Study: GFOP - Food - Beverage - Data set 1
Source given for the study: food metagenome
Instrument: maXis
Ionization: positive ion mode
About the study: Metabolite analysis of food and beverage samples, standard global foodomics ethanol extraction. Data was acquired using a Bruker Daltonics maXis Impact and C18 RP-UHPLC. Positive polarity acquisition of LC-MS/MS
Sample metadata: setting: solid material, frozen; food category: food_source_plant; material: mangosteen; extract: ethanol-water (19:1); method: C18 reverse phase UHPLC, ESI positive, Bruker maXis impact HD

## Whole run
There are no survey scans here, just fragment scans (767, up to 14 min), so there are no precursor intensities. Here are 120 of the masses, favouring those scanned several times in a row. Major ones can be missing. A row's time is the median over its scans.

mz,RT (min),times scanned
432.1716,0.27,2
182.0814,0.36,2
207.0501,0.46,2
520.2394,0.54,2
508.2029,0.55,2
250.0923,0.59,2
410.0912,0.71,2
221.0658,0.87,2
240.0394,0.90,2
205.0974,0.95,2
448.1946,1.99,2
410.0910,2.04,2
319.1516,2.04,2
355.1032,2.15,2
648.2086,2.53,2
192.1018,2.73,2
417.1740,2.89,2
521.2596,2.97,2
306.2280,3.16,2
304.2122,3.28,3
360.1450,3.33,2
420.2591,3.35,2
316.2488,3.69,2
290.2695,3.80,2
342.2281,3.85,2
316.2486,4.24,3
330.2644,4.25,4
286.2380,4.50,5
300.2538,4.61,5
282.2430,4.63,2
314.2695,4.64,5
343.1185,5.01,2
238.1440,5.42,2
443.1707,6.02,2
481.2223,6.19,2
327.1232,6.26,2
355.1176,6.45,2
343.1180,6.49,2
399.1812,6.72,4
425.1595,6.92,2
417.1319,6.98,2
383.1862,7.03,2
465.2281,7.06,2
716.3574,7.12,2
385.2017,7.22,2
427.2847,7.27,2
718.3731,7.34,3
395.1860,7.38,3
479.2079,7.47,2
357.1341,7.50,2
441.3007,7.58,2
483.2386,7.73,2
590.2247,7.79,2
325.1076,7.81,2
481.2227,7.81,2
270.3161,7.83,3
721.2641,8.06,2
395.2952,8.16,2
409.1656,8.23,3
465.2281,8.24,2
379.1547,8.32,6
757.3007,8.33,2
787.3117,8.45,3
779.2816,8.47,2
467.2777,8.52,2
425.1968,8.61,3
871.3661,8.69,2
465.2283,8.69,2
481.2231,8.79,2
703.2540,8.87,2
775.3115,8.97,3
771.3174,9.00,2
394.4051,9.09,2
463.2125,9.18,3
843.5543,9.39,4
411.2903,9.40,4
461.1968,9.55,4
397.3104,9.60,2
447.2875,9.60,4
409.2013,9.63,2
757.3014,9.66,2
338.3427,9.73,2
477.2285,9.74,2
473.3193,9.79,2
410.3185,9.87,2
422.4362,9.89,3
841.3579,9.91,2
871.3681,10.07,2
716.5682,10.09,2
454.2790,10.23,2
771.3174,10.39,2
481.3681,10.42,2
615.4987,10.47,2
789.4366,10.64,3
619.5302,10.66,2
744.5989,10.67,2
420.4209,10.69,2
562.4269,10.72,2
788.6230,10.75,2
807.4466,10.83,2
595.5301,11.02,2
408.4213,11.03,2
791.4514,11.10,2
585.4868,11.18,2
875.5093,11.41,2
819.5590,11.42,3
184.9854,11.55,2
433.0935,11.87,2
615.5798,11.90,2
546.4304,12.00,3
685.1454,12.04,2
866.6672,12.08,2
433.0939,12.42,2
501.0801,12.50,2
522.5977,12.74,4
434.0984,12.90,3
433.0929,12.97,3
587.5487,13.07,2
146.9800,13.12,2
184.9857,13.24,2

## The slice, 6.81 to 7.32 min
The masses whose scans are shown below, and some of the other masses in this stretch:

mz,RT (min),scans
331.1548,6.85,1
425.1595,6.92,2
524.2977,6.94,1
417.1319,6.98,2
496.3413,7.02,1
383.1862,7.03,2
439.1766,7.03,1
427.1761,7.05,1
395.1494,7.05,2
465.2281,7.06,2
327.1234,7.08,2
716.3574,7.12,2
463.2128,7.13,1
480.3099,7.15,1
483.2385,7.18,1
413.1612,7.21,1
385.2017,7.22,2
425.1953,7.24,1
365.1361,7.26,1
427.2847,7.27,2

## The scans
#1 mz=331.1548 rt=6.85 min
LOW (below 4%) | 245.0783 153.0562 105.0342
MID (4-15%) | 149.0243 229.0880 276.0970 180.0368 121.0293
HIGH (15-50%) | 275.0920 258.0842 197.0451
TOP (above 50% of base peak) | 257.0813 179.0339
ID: Ion C19H23O5+, likely [M+H]+ of C19H22O5; structure open.
Peak formulas, by exact mass: m/z 275.0920 C15H15O5+ loss of C4H8; m/z 257.0813 C15H13O4+ loss of C4H10O; m/z 197.0451 C9H9O5+; m/z 179.0339 C9H7O4+; m/z 149.0243 C8H5O3+; m/z 121.0293 C7H5O2+

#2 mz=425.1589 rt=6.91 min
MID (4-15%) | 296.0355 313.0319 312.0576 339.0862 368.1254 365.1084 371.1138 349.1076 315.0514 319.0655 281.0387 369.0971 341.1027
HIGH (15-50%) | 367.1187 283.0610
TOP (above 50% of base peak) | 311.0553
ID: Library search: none. Tentative formulas, best first: C24H25O7+, score 0.24.

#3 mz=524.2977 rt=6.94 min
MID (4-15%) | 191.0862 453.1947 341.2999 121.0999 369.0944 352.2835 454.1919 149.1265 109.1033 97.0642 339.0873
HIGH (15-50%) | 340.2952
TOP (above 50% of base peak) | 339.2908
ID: Ion formula C24H47NO9P+; adduct and structure open. Likely class: Glycerophospholipids.
Peak formulas, by exact mass: m/z 352.2835 C21H38NO3+; m/z 339.2908 C21H39O3+; m/z 191.0862 C15H11+; m/z 97.0642 C6H9O+

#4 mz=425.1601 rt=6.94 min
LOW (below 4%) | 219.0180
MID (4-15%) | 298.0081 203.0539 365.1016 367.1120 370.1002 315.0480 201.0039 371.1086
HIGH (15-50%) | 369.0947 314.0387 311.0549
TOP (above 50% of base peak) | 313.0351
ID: Best ion formula, uncertain: C24H25O7+.
Peak formulas, by exact mass: m/z 365.1016 C21H17O6+ loss of C3H8O; m/z 313.0351 C16H9O7+; m/z 311.0549 C17H11O6+; m/z 201.0039 C7H5O7+

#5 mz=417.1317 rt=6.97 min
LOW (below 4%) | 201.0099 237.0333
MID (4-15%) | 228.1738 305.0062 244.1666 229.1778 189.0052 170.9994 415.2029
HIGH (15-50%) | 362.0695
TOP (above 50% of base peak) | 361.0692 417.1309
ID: Ion C23H22NaO6+, likely [M+Na]+ of C23H22O6; structure open.
Peak formulas, by exact mass: m/z 417.1309 precursor; m/z 361.0692 C19H14NaO6+ loss of C4H8
Structure candidates for C23H22O6 [M+Na]+, most likely first: 0.24 garcinone B, CC(C)=CCc1c(O)cc2oc3cc(O)c4c(c3c(=O)c2c1O)C=CC(C)(C)O4; 0.06 CC1(C)C=Cc2cc3c(=O)c4c(O)c5c(cc4oc3c(O)c2O1)OC(C)(C)CC5; 0.04 lastixanthone D, CC(C)=CCc1c(O)cc2oc3c(O)c4c(cc3c(=O)c2c1O)C=CC(C)(C)O4; 0.66 other

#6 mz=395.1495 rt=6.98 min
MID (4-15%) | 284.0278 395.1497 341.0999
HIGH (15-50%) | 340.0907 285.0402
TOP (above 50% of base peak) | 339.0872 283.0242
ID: Elutes with scan 5, and the two masses fit one molecule, C23H22O6, as [M+Na]+ there and [M+H]+ here. So this ion is probably C23H23O6+.
Peak formulas, by exact mass: m/z 395.1497 precursor; m/z 339.0872 C19H15O6+ loss of C4H8; m/z 285.0402 C15H9O6+
Structure candidates for C23H22O6 [M+H]+, most likely first: 0.20 CC(C)=CCc1c(O)c(CC=C(C)C)c2oc3c(c(=O)c2c1O)C=CC(=O)C3=O; 0.07 Morusignin J, CC(C)=CCc1c2c(c3oc4c(O)ccc(O)c4c(=O)c3c1O)C=CC(C)(C)O2; 0.73 other

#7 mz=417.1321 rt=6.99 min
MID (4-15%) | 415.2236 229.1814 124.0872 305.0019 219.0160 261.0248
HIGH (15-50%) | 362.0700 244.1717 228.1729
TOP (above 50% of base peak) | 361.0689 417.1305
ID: Ion C23H22NaO6+, likely [M+Na]+ of C23H22O6; structure open.
Peak formulas, by exact mass: m/z 417.1305 precursor; m/z 361.0689 C19H14NaO6+ loss of C4H8
Structure candidates for C23H22O6 [M+Na]+, most likely first: 0.24 garcinone B, CC(C)=CCc1c(O)cc2oc3cc(O)c4c(c3c(=O)c2c1O)C=CC(C)(C)O4; 0.06 CC1(C)C=Cc2cc3c(=O)c4c(O)c5c(cc4oc3c(O)c2O1)OC(C)(C)CC5; 0.04 lastixanthone D, CC(C)=CCc1c(O)cc2oc3c(O)c4c(cc3c(=O)c2c1O)C=CC(C)(C)O4; 0.66 other

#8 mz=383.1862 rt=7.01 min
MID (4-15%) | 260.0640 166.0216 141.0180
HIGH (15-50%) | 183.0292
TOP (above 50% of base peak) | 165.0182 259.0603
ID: Level 3: related to the [M+H]+ ion of diplacone, CC(C)=CCCC(C)=CCc1c(O)cc2c(c1O)C(=O)CC(c1ccc(O)c(O)c1)O2, with -C2H2O (-42.0106 Da). 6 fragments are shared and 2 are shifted. Formula C23H26O5, [M+H]+.
Peak formulas, by exact mass: m/z 259.0603 C14H11O5+; m/z 183.0292 C8H7O5+; m/z 165.0182 C8H5O4+; m/z 141.0180 C6H5O4+

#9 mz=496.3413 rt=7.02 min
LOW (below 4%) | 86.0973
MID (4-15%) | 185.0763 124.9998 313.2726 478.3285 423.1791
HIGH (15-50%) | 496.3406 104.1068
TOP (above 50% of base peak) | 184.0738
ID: Fragments are those of a lysophosphatidylcholine. Mass fits LPC 16:0, C24H50NO7P, as [M+H]+. Branching and the place of the chain on the backbone are not determined.
Peak formulas, by exact mass: m/z 496.3406 precursor; m/z 478.3285 C24H49NO6P+ loss of H2O; m/z 313.2726 C19H37O3+; m/z 184.0738 C5H15NO4P+; m/z 124.9998 C2H6O4P+; m/z 104.1068 C5H14NO+

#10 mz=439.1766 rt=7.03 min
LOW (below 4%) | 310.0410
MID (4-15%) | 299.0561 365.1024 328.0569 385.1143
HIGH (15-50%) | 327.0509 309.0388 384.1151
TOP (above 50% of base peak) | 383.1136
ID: Ion C25H27O7+, likely [M+H]+ of C25H26O7; structure open.
Peak formulas, by exact mass: m/z 383.1136 C21H19O7+ loss of C4H8; m/z 365.1024 C21H17O6+ loss of C4H10O; m/z 327.0509 C17H11O7+; m/z 309.0388 C17H9O6+; m/z 299.0561 C16H11O6+

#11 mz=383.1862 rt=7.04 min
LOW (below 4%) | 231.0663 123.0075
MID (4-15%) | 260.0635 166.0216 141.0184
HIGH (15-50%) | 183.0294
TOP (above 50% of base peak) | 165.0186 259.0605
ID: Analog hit: diplacone | CC(C)=CCCC(C)=CCc1c(O)cc2c(c1O)C(=O)CC(c1ccc(O)c(O)c1)O2 | [M+H]+ | delta -42.0106 | -C2H2O. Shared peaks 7, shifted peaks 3. Formula C23H26O5, [M+H]+.
Peak formulas, by exact mass: m/z 259.0605 C14H11O5+; m/z 183.0294 C8H7O5+; m/z 165.0186 C8H5O4+; m/z 141.0184 C6H5O4+

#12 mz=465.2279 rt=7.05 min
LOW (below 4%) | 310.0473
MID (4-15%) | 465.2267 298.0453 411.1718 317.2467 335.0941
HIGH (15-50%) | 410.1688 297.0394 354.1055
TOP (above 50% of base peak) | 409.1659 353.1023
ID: Ion C28H33O6+, likely [M+H]+ of C28H32O6; structure open.
Peak formulas, by exact mass: m/z 465.2267 precursor; m/z 409.1659 C24H25O6+ loss of C4H8; m/z 353.1023 C20H17O6+; m/z 297.0394 C16H9O6+

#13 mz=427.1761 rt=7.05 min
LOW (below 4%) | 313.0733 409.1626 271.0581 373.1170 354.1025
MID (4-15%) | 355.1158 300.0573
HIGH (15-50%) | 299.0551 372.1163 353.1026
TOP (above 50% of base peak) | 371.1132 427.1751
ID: Ion C24H27O7+, likely [M+H]+ of C24H26O7; structure open. Likely class: Benzopyrans.
Peak formulas, by exact mass: m/z 427.1751 precursor; m/z 371.1132 C20H19O7+ loss of C4H8; m/z 353.1026 C20H17O6+ loss of C4H10O; m/z 299.0551 C16H11O6+

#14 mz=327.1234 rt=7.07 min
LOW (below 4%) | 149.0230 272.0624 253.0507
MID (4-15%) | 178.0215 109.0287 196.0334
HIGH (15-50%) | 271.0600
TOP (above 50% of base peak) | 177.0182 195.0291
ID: Best ion formula, uncertain: C19H19O5+.
Peak formulas, by exact mass: m/z 271.0600 C15H11O5+ loss of C4H8; m/z 195.0291 C9H7O5+; m/z 177.0182 C9H5O4+; m/z 109.0287 C6H5O2+

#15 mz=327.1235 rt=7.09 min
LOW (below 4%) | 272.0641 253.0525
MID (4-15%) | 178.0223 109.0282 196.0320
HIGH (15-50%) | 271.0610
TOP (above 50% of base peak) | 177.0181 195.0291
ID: Best ion formula, uncertain: C19H19O5+.
Peak formulas, by exact mass: m/z 271.0610 C15H11O5+ loss of C4H8; m/z 195.0291 C9H7O5+; m/z 177.0181 C9H5O4+; m/z 109.0282 C6H5O2+

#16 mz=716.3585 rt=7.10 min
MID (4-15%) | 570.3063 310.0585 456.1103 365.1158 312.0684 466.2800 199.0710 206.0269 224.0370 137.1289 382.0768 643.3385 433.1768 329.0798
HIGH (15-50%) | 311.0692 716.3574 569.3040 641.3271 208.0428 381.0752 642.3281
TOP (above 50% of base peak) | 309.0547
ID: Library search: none. Tentative formulas, best first: C41H54N3O4S2+, score 0.10. Losses from the precursor: C2H5NO2 to 641.3271.

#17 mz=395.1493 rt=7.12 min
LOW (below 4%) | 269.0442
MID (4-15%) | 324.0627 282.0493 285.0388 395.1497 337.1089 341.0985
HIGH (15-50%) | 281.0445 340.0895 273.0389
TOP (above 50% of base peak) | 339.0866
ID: Appears at about the same time as scan 5, and together they fit one molecule, C23H22O6, as [M+Na]+ there and [M+H]+ here. The ion is then C23H23O6+.
Peak formulas, by exact mass: m/z 395.1497 precursor; m/z 339.0866 C19H15O6+ loss of C4H8; m/z 285.0388 C15H9O6+; m/z 281.0445 C16H9O5+; m/z 273.0389 C14H9O6+
Structure candidates for C23H22O6 [M+H]+, most likely first: 0.22 garcinone B, CC(C)=CCc1c(O)cc2oc3cc(O)c4c(c3c(=O)c2c1O)C=CC(C)(C)O4; 0.03 CC(C)=CCc1c2c(c(O)c3c(=O)c4ccc(O)c(O)c4oc13)C=CC(C)(C)O2; 0.03 CC(C)=CCc1c2c(c3oc4c(O)c(O)ccc4c(=O)c3c1O)C=CC(C)(C)O2; 0.03 Formoxanthone a, CC(C)=CCc1c(O)cc(O)c2c(=O)c3cc4c(c(O)c3oc12)OC(C)(C)C=C4; 0.69 other

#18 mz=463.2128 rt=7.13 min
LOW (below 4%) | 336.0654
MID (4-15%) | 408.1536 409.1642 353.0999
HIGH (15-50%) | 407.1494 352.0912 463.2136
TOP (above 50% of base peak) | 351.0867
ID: Ion C28H31O6+, likely [M+H]+ of C28H30O6; structure open. Likely class: Benzopyrans.
Peak formulas, by exact mass: m/z 463.2136 precursor; m/z 409.1642 C24H25O6+ loss of C4H6; m/z 407.1494 C24H23O6+ loss of C4H8; m/z 351.0867 C20H15O6+

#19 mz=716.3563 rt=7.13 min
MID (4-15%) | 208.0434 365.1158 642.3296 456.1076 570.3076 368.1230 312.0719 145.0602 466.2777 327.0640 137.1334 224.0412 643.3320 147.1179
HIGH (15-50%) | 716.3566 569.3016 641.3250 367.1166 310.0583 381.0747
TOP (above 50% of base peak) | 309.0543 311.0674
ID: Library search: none. No formula scored well. Losses from the precursor: C2H5NO2 to 641.3250. Fragments with one fitting formula: 145.0602 C5H9N2O3+.

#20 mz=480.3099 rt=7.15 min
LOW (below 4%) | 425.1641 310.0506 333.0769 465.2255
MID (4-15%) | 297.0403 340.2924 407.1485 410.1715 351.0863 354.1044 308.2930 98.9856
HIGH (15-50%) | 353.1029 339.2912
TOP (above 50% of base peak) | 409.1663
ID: LPE 18:1, C23H46NO7P, [M+H]+; lysophosphatidylethanolamine by its class-specific fragments.

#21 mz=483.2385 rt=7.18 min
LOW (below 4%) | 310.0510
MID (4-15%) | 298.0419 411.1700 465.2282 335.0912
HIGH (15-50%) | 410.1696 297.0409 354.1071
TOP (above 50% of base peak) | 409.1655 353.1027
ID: Ion C28H35O7+, likely [M+H]+ of C28H34O7; structure open.
Peak formulas, by exact mass: m/z 465.2282 C28H33O6+ loss of H2O; m/z 409.1655 C24H25O6+ loss of C4H10O; m/z 353.1027 C20H17O6+

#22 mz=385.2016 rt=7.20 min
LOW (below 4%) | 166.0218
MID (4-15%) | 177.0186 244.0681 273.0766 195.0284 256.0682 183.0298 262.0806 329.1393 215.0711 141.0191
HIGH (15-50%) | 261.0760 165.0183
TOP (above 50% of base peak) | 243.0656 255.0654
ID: Ion C23H29O5+, likely [M+H]+ of C23H28O5; structure open.
Peak formulas, by exact mass: m/z 329.1393 C19H21O5+ loss of C4H8; m/z 273.0766 C15H13O5+; m/z 261.0760 C14H13O5+; m/z 255.0654 C15H11O4+; m/z 243.0656 C14H11O4+; m/z 215.0711 C13H11O3+; m/z 195.0284 C9H7O5+; m/z 177.0186 C9H5O4+; m/z 165.0183 C8H5O4+; m/z 141.0191 C6H5O4+

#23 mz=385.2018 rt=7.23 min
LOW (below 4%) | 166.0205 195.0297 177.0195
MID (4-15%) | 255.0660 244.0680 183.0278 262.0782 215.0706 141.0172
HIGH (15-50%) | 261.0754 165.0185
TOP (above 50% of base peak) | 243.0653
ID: Ion C23H29O5+, likely [M+H]+ of C23H28O5; structure open.
Peak formulas, by exact mass: m/z 261.0754 C14H13O5+; m/z 255.0660 C15H11O4+; m/z 243.0653 C14H11O4+; m/z 215.0706 C13H11O3+; m/z 183.0278 C8H7O5+; m/z 165.0185 C8H5O4+; m/z 141.0172 C6H5O4+

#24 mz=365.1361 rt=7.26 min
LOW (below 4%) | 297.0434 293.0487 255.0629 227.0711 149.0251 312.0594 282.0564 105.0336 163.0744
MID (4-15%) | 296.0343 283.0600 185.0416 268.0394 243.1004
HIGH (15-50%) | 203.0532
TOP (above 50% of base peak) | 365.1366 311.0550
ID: Ion formula C20H22NaO5+; adduct and structure open. This ion alone may not settle the call.

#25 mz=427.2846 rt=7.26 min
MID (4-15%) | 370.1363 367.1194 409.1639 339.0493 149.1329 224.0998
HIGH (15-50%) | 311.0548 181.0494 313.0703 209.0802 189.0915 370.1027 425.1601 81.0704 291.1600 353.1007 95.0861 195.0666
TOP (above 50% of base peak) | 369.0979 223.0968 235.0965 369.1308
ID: Ion C27H39O4+, likely [M+H]+ of C27H38O4; structure open. Much of the strong signal is not assigned to this ion.

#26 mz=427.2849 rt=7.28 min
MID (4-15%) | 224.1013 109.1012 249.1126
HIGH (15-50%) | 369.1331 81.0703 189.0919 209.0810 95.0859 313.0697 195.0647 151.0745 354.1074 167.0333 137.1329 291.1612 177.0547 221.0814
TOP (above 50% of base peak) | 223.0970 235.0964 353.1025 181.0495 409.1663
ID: Ion C27H39O4+, likely [M+H]+ of C27H38O4; structure open. Likely class: Prenol lipids.
Peak formulas, by exact mass: m/z 249.1126 C14H17O4+; m/z 235.0964 C13H15O4+; m/z 223.0970 C12H15O4+; m/z 221.0814 C12H13O4+; m/z 209.0810 C11H13O4+; m/z 195.0647 C10H11O4+; m/z 189.0919 C12H13O2+; m/z 181.0495 C9H9O4+; m/z 177.0547 C10H9O3+; m/z 167.0333 C8H7O4+; m/z 151.0745 C9H11O2+; m/z 137.1329 C10H17+; m/z 109.1012 C8H13+; m/z 95.0859 C7H11+; m/z 81.0703 C6H9+

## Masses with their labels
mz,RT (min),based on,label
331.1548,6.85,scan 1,probably C19H22O5 [M+H]+
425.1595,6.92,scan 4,tentatively C24H25O7+
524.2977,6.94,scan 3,C24H47NO9P+
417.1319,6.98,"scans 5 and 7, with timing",probably [M+Na]+ of the molecule that gives 395.1494 (C23H22O6)
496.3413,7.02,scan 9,"LPC 16:0, C24H50NO7P [M+H]+"
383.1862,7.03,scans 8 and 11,probably C23H26O5 [M+H]+
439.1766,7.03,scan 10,probably C25H26O7 [M+H]+
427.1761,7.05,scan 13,probably C24H26O7 [M+H]+
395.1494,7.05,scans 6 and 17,probably C23H22O6 [M+H]+
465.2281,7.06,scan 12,probably C28H32O6 [M+H]+
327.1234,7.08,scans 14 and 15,tentatively C19H19O5+
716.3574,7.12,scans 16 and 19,not assigned
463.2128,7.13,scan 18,probably C28H30O6 [M+H]+
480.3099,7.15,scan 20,"LPE 18:1, C23H46NO7P [M+H]+"
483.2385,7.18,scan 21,probably C28H34O7 [M+H]+
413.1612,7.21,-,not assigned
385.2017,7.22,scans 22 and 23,probably C23H28O5 [M+H]+
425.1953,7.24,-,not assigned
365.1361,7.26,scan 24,probably C20H22NaO5+
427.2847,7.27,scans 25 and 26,probably C27H38O4 [M+H]+ (the spectrum may be mixed)

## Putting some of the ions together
- At 7.05 min, 2 masses probably come from one molecule, C23H22O6: 395.1494 [M+H]+ and 417.1319 [M+Na]+.